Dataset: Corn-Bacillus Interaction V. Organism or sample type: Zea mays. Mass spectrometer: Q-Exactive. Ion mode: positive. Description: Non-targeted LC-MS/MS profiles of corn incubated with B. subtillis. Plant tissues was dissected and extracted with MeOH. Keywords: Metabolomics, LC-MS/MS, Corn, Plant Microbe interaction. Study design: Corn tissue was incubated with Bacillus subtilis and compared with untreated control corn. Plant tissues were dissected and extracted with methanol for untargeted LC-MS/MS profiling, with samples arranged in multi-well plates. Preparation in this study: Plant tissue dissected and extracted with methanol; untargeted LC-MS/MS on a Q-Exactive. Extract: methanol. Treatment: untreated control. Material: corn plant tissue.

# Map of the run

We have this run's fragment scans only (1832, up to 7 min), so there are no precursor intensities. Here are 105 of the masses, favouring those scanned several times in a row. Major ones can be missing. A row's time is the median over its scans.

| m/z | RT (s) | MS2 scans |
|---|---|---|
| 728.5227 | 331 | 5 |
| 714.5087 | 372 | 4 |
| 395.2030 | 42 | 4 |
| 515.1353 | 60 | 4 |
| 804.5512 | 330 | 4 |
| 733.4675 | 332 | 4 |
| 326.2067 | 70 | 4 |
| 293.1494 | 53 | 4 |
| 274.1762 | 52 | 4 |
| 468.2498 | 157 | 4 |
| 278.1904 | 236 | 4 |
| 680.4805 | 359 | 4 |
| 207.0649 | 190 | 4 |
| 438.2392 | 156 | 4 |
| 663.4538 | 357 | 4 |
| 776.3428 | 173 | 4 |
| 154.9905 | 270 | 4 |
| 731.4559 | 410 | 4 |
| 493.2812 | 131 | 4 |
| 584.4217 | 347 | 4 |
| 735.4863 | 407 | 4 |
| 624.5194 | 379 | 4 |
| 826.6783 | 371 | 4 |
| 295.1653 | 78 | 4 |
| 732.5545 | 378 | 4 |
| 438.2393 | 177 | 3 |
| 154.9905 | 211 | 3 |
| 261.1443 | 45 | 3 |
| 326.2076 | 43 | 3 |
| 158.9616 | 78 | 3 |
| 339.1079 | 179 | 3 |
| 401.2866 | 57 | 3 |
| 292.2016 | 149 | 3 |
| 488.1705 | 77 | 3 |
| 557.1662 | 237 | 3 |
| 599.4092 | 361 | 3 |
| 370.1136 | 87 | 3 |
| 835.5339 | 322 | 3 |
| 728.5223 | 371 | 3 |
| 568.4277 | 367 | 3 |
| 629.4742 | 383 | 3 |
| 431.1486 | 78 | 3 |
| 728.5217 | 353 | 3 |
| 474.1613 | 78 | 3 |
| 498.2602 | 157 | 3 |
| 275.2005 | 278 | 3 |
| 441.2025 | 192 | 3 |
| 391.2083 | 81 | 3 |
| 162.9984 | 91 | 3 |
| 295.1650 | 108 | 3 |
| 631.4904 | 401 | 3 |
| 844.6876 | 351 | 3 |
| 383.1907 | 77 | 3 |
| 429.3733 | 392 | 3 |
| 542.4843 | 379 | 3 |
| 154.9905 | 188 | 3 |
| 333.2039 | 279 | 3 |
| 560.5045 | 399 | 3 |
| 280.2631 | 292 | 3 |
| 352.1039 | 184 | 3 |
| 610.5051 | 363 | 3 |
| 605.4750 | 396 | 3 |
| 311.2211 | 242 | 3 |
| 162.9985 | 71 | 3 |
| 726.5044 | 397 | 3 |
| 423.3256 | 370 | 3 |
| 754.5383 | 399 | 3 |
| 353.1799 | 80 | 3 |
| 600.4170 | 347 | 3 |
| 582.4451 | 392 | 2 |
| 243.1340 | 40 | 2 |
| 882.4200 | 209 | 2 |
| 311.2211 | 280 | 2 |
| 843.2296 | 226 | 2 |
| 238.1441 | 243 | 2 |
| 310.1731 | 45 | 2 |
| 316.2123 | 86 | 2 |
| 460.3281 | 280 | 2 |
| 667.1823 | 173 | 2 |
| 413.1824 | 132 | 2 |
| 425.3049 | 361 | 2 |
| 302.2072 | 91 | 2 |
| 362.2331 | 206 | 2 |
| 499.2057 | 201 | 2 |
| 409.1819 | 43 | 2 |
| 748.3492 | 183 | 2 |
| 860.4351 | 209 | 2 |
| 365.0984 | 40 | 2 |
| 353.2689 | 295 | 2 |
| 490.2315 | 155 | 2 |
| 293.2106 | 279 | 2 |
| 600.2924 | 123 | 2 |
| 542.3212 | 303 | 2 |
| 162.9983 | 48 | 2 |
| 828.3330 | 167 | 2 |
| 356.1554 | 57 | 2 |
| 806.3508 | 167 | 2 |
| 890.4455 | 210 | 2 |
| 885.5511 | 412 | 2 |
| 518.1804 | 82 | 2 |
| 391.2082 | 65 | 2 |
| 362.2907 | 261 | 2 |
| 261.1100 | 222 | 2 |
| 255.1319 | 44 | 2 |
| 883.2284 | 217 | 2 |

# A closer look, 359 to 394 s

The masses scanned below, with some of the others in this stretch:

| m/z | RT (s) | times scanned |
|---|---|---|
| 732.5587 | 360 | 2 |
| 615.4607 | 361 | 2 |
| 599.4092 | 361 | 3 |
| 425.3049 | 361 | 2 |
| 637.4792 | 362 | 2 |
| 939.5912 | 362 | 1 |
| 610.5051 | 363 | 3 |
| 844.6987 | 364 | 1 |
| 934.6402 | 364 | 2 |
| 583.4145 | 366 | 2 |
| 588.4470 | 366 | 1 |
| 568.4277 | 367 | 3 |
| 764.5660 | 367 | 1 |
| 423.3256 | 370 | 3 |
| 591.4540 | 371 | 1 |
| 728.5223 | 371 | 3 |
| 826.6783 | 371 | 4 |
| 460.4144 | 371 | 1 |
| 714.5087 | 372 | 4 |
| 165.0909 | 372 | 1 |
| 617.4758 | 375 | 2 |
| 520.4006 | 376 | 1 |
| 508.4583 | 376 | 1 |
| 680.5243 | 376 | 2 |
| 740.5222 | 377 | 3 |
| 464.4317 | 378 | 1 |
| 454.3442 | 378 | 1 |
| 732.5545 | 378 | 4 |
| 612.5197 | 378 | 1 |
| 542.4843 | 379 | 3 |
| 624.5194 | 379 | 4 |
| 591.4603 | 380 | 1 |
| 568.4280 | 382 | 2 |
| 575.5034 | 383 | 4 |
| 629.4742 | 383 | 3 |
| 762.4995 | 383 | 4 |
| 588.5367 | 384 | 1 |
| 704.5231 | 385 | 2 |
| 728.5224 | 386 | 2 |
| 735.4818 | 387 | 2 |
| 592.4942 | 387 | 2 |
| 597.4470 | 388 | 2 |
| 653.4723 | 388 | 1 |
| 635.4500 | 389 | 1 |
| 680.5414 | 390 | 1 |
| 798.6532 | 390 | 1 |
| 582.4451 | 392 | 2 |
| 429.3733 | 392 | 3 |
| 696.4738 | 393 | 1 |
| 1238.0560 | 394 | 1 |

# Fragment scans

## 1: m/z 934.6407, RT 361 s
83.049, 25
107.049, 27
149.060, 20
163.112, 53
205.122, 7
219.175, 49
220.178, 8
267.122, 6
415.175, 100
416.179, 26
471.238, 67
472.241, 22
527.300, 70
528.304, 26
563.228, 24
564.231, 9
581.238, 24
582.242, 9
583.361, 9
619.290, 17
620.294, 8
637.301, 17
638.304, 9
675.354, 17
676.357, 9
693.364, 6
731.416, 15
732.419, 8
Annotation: [M+NH4]+ of C56H84O10, probably CC(C)(C)c1cc(CCC(=O)OCC(CO)(COC(=O)CCc2cc(C(C)(C)C)c(O)c(C(C)(C)C)c2)COC(=O)CCc2cc(C(C)(C)C)c(O)c(C(C)(C)C)c2)cc(C(C)(C)C)c1O.
Ranked candidates for C56H84O10 [M+NH4]+:
- CC(C)(C)c1cc(CCC(=O)OCC(CO)(COC(=O)CCc2cc(C(C)(C)C)c(O)c(C(C)(C)C)c2)COC(=O)CCc2cc(C(C)(C)C)c(O)c(C(C)(C)C)c2)cc(C(C)(C)C)c1O, p=75%
- other, p=25%

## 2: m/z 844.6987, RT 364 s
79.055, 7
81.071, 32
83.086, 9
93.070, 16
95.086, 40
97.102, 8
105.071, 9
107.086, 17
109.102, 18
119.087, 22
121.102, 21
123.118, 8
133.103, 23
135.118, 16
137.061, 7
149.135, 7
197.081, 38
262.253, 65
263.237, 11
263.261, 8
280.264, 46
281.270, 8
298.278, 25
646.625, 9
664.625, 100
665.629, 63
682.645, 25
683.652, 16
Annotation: Mass differences fit C6H10O5 to 682.645. Small ions: 107.086 C8H11+, 95.086 C7H11+, 93.070 C7H9+, 83.086 C6H11+, 81.071 C6H9+.

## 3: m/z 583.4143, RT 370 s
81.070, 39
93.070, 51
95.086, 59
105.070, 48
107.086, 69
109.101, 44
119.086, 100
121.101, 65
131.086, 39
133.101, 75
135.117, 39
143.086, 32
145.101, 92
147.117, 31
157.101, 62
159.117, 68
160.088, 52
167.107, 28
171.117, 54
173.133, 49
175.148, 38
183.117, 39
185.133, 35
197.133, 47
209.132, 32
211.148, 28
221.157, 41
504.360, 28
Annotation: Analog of Antheraxanthin (CC(C=CC=C(C)C=CC1=C(C)CC(O)CC1(C)C)=CC=CC=C(C)C=CC=C(C)C=CC12OC1(C)CC(O)CC2(C)C); mass difference -2.0157, -H2. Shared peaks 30, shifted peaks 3. So [M+H]+ of C40H54O3. The formula is firmer than the structure.

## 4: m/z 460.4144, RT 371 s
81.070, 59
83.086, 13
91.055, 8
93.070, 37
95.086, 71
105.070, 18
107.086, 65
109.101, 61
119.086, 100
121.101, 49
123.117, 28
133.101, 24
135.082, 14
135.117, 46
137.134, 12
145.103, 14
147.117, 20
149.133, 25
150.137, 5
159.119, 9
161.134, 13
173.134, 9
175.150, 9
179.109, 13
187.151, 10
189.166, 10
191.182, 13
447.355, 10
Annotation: C30H54NO2+; most likely C30H50O2 as [M+NH4]+. No structure assigned. Class: Prenol lipids.
Ranked candidates for C30H50O2 [M+NH4]+:
- diepoxysqualene, CC(=CCCC=C(C)CCC=C(C)CCC1OC1(C)C)CCC=C(C)CCC1OC1(C)C, p=20%
- CC(=CCCC=C(C)CCC1OC1(C)C)CCC=C(C)CCC=C(C)CCC1OC1(C)C, p=3%
- other, p=77%

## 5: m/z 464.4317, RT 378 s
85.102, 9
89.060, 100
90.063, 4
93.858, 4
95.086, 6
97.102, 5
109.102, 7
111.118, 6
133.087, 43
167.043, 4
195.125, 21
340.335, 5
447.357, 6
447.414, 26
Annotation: Peaks explained: 109.102 C8H13+, 97.102 C7H13+, 95.086 C7H11+, 85.102 C6H13+. C26H58NO5+; most likely C26H54O5 as [M+NH4]+. No structure assigned.
Ranked candidates for C26H54O5 [M+NH4]+:
- 2-[2-[2-(2-octadecoxyethoxy)ethoxy]ethoxy]ethanol, CCCCCCCCCCCCCCCCCCOCCOCCOCCOCCO, p=35%
- other, p=65%

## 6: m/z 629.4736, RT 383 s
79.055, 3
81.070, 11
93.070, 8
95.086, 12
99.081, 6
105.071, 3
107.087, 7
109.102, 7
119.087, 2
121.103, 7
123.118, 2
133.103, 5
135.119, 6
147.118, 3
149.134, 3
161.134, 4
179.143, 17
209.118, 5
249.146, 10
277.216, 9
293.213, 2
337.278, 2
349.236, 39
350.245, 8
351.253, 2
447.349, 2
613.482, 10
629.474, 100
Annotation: Tentative composition C37H66NaO6+.

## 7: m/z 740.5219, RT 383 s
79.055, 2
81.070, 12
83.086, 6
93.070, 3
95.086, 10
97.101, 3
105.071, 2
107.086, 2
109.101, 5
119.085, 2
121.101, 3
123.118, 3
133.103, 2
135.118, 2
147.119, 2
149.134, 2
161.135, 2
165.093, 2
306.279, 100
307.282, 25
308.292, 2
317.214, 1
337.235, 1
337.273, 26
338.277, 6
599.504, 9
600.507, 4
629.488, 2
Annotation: Fragments: 599.504 C39H67O4+, 337.273 C21H37O3+, 306.279 C20H36NO+, 95.086 C7H11+, 83.086 C6H11+, 81.070 C6H9+. C41H75NO8P+; most likely C41H74NO8P as [M+H]+. No structure assigned. Class: Glycerophospholipids.

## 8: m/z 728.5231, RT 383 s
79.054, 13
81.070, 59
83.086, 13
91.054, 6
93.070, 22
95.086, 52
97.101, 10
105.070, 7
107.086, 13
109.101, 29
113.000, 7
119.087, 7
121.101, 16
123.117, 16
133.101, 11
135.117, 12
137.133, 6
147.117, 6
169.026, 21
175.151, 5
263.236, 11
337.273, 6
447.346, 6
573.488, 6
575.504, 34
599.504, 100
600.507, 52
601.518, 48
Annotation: [M+NH4]+ of C40H71O8P; probably CCCCCC=CCC=CCCCCCCCC(=O)OCC(COP(=O)(O)OC)OC(=O)CCCCCCCC=CCC=CCCCCC or a near isomer.

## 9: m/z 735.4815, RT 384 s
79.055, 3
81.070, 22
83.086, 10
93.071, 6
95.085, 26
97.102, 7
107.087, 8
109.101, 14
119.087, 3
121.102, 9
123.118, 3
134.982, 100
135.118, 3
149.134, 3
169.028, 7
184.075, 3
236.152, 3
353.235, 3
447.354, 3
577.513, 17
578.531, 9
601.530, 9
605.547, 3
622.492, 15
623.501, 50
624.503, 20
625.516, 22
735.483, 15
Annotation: Tentative composition C40H72KO9+. This ion alone may not settle the call.

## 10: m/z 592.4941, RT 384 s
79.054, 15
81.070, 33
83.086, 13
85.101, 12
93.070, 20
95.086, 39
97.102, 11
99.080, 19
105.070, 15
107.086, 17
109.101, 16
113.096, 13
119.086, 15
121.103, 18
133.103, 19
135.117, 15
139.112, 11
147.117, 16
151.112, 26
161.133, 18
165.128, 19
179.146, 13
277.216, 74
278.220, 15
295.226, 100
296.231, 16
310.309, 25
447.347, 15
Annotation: Assigned product ions: 295.226 C18H31O3+, 277.216 C18H29O2+. Composition C36H66NO5+; not identified further.

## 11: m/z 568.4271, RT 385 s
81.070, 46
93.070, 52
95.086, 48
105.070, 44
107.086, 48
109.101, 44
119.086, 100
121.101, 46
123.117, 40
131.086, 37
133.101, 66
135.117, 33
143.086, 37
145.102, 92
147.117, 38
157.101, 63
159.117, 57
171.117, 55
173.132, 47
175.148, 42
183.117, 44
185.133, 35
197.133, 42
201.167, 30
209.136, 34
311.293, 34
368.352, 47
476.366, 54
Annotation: Small ions: 159.117 C12H15+, 157.101 C12H13+, 145.102 C11H13+, 133.101 C10H13+, 119.086 C9H11+.

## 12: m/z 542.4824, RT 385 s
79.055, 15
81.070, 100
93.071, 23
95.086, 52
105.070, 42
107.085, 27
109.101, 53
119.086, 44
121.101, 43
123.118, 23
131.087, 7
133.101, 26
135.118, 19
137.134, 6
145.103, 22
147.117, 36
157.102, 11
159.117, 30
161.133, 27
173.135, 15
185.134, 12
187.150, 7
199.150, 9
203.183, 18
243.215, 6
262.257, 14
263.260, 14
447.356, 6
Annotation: Small ions: 121.101 C9H13+, 119.086 C9H11+, 109.101 C8H13+, 95.086 C7H11+, 81.070 C6H9+.

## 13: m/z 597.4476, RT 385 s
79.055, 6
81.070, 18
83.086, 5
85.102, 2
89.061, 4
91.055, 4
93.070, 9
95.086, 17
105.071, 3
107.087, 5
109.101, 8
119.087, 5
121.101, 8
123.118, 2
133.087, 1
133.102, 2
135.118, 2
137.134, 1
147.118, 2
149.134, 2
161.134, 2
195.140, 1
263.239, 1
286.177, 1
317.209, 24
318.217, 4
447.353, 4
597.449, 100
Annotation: Peaks explained: 317.209 C18H30NaO3+, 81.070 C6H9+. Tentative composition C36H62NaO5+.
Ranked candidates for C36H62O5 [M+Na]+:
- CCCCCC=CCC=CCCCCCCCC(=O)OOOC(=O)CCCCCCCC=CCC=CCCCCC, p=27%
- other, p=73%

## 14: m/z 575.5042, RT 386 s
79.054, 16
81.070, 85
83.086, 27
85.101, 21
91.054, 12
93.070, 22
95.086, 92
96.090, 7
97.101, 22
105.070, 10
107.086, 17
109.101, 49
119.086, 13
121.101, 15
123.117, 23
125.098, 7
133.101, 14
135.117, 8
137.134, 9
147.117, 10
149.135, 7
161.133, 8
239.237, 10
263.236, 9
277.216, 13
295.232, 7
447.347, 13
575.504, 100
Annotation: Small ions: 123.117 C9H15+, 109.101 C8H13+, 95.086 C7H11+, 83.086 C6H11+, 81.070 C6H9+. Formula candidates: C37H67O4+ 0.75.

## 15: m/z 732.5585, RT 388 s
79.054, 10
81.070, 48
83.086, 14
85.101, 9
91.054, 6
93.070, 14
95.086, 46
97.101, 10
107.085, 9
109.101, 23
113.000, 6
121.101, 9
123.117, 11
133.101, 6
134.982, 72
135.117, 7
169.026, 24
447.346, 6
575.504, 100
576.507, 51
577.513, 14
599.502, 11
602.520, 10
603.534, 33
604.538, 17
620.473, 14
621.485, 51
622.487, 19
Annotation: Tentative composition C40H79NO8P+.

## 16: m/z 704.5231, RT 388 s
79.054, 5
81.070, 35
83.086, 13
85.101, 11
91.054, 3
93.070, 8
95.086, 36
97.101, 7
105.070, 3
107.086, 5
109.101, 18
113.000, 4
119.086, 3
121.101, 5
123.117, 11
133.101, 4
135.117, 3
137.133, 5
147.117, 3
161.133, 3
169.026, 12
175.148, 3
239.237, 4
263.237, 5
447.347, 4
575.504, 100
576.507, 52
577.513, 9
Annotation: Assigned ions: 575.504 C37H67O4+, 109.101 C8H13+, 95.086 C7H11+, 81.070 C6H9+. C38H75NO8P+; most likely C38H71O8P as [M+NH4]+. No structure assigned. Class: Glycerophospholipids.

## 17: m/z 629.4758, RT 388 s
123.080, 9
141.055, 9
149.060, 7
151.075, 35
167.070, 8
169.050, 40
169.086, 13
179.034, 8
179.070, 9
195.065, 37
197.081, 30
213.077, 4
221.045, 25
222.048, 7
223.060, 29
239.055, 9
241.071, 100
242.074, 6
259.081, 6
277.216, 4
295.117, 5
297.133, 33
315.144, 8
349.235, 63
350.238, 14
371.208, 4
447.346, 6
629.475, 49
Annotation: Fragment formulas: 349.235 C19H34NaO4+, 241.071 C11H13O6+, 195.065 C10H11O4+, 169.050 C8H9O4+. Tentative composition C37H66NaO6+.

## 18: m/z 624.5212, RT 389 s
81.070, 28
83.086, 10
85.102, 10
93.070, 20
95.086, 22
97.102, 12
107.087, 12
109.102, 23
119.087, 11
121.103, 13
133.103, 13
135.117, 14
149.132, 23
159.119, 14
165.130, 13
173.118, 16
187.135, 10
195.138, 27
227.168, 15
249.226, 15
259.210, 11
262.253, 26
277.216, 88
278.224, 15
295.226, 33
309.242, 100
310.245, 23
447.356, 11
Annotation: Assigned ions: 309.242 C19H33O3+, 295.226 C18H31O3+, 277.216 C18H29O2+, 262.253 C18H32N+, 195.138 C12H19O2+, 81.070 C6H9+. Tentative composition C37H70NO6+.

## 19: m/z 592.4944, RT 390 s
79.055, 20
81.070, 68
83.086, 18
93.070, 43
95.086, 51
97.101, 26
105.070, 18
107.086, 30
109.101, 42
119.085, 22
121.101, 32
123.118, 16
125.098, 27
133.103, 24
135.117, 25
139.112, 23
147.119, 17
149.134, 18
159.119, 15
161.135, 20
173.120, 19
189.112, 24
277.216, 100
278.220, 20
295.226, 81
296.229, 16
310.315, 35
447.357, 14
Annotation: Tentative composition C36H66NO5+.

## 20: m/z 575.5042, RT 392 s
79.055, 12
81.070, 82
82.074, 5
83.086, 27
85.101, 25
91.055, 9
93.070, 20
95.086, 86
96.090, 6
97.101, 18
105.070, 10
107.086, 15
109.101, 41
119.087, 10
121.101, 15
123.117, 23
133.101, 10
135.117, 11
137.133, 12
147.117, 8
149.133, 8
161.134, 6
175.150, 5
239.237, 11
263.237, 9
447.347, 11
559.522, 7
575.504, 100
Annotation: Tentative composition C37H67O4+.

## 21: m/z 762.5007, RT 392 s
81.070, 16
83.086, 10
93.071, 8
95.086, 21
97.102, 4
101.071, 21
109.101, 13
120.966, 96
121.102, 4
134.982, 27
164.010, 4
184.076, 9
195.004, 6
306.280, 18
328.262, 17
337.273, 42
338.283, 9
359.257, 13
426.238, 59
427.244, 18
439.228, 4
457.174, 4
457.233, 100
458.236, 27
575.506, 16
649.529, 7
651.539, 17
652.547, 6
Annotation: [M+Na]+ of C41H74NO8P; probably LNAPE 18:2/N-18:2, CCCCCC=CCC=CCCCCCCCC(=O)NCCOP(=O)(O)OCC(O)COC(=O)CCCCCCCC=CCC=CCCCCC or a near isomer. This ion alone may not settle the call.

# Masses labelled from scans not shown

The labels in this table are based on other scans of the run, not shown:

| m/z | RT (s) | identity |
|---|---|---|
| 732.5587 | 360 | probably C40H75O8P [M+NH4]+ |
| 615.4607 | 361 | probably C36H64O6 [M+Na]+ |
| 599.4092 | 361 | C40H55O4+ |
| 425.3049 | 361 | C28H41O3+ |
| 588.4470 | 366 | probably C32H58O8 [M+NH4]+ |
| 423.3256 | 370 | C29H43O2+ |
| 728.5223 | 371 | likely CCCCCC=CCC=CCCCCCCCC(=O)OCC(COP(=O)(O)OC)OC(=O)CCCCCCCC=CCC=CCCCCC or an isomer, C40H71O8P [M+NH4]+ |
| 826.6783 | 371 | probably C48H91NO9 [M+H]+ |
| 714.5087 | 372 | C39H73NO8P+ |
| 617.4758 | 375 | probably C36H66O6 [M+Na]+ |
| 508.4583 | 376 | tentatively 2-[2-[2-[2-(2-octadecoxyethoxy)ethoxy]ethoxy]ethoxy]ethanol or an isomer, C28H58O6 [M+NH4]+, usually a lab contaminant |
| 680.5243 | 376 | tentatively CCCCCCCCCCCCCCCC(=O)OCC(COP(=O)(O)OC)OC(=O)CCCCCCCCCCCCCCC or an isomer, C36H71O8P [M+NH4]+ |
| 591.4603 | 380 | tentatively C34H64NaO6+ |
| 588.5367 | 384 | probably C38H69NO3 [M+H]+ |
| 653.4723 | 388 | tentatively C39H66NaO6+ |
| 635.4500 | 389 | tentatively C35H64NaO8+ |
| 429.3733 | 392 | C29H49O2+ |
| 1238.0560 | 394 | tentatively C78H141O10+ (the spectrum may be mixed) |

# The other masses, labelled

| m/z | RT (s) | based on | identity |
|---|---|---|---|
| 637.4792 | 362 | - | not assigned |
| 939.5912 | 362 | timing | probably [M+Na]+ of the molecule that gives 934.6402 (C56H84O10), usually a lab contaminant |
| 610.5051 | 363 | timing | probably [M+NH4]+ of the molecule that gives 615.4607 (C36H64O6) |
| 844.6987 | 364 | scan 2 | not assigned |
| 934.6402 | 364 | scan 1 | likely CC(C)(C)c1cc(CCC(=O)OCC(CO)(COC(=O)CCc2cc(C(C)(C)C)c(O)c(C(C)(C)C)c2)COC(=O)CCc2cc(C(C)(C)C)c(O)c(C(C)(C)C)c2)cc(C(C)(C)C)c1O, C56H84O10 [M+NH4]+, usually a lab contaminant |
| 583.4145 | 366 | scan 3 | probably C40H54O3 [M+H]+ |
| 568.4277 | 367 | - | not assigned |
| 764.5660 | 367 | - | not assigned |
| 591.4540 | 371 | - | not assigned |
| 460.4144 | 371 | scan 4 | probably C30H50O2 [M+NH4]+ |
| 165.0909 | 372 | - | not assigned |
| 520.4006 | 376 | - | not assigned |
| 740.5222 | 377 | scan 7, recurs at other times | probably C41H74NO8P [M+H]+ (perhaps background, or a peak's tail) |
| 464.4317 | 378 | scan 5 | probably C26H54O5 [M+NH4]+ |
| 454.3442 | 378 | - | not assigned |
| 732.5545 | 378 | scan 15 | tentatively C40H79NO8P+ |
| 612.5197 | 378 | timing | probably [M+NH4]+ of the molecule that gives 617.4758 (C36H66O6) |
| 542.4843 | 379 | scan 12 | not assigned |
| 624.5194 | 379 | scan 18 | tentatively C37H70NO6+ |
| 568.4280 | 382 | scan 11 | not assigned |
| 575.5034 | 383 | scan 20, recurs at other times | tentatively C37H67O4+ (perhaps background, or a peak's tail) |
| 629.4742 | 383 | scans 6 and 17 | tentatively C37H66NaO6+ |
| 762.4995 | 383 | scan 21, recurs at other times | likely LNAPE 18:2/N-18:2 or an isomer, C41H74NO8P [M+Na]+ (perhaps background, or a peak's tail) |
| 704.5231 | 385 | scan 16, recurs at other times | probably C38H71O8P [M+NH4]+ (perhaps background, or a peak's tail) |
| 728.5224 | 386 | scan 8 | likely CCCCCC=CCC=CCCCCCCCC(=O)OCC(COP(=O)(O)OC)OC(=O)CCCCCCCC=CCC=CCCCCC or an isomer, C40H71O8P [M+NH4]+ |
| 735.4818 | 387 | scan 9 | tentatively C40H72KO9+ |
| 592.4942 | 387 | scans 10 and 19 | C36H66NO5+ |
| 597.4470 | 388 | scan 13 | tentatively C36H62NaO5+ |
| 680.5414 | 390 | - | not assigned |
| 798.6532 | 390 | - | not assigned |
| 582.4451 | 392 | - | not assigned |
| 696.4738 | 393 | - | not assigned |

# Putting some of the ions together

- At 361 s, 2 masses probably come from one molecule, C36H64O6: 615.4607 [M+Na]+ and 610.5051 [M+NH4]+.
- At 364 s, 2 masses probably come from one molecule, likely CC(C)(C)c1cc(CCC(=O)OCC(CO)(COC(=O)CCc2cc(C(C)(C)C)c(O)c(C(C)(C)C)c2)COC(=O)CCc2cc(C(C)(C)C)c(O)c(C(C)(C)C)c2)cc(C(C)(C)C)c1O (C56H84O10), usually a lab contaminant: 934.6402 [M+NH4]+ and 939.5912 [M+Na]+.
- At 375 s, 2 masses probably come from one molecule, C36H66O6: 617.4758 [M+Na]+ and 612.5197 [M+NH4]+.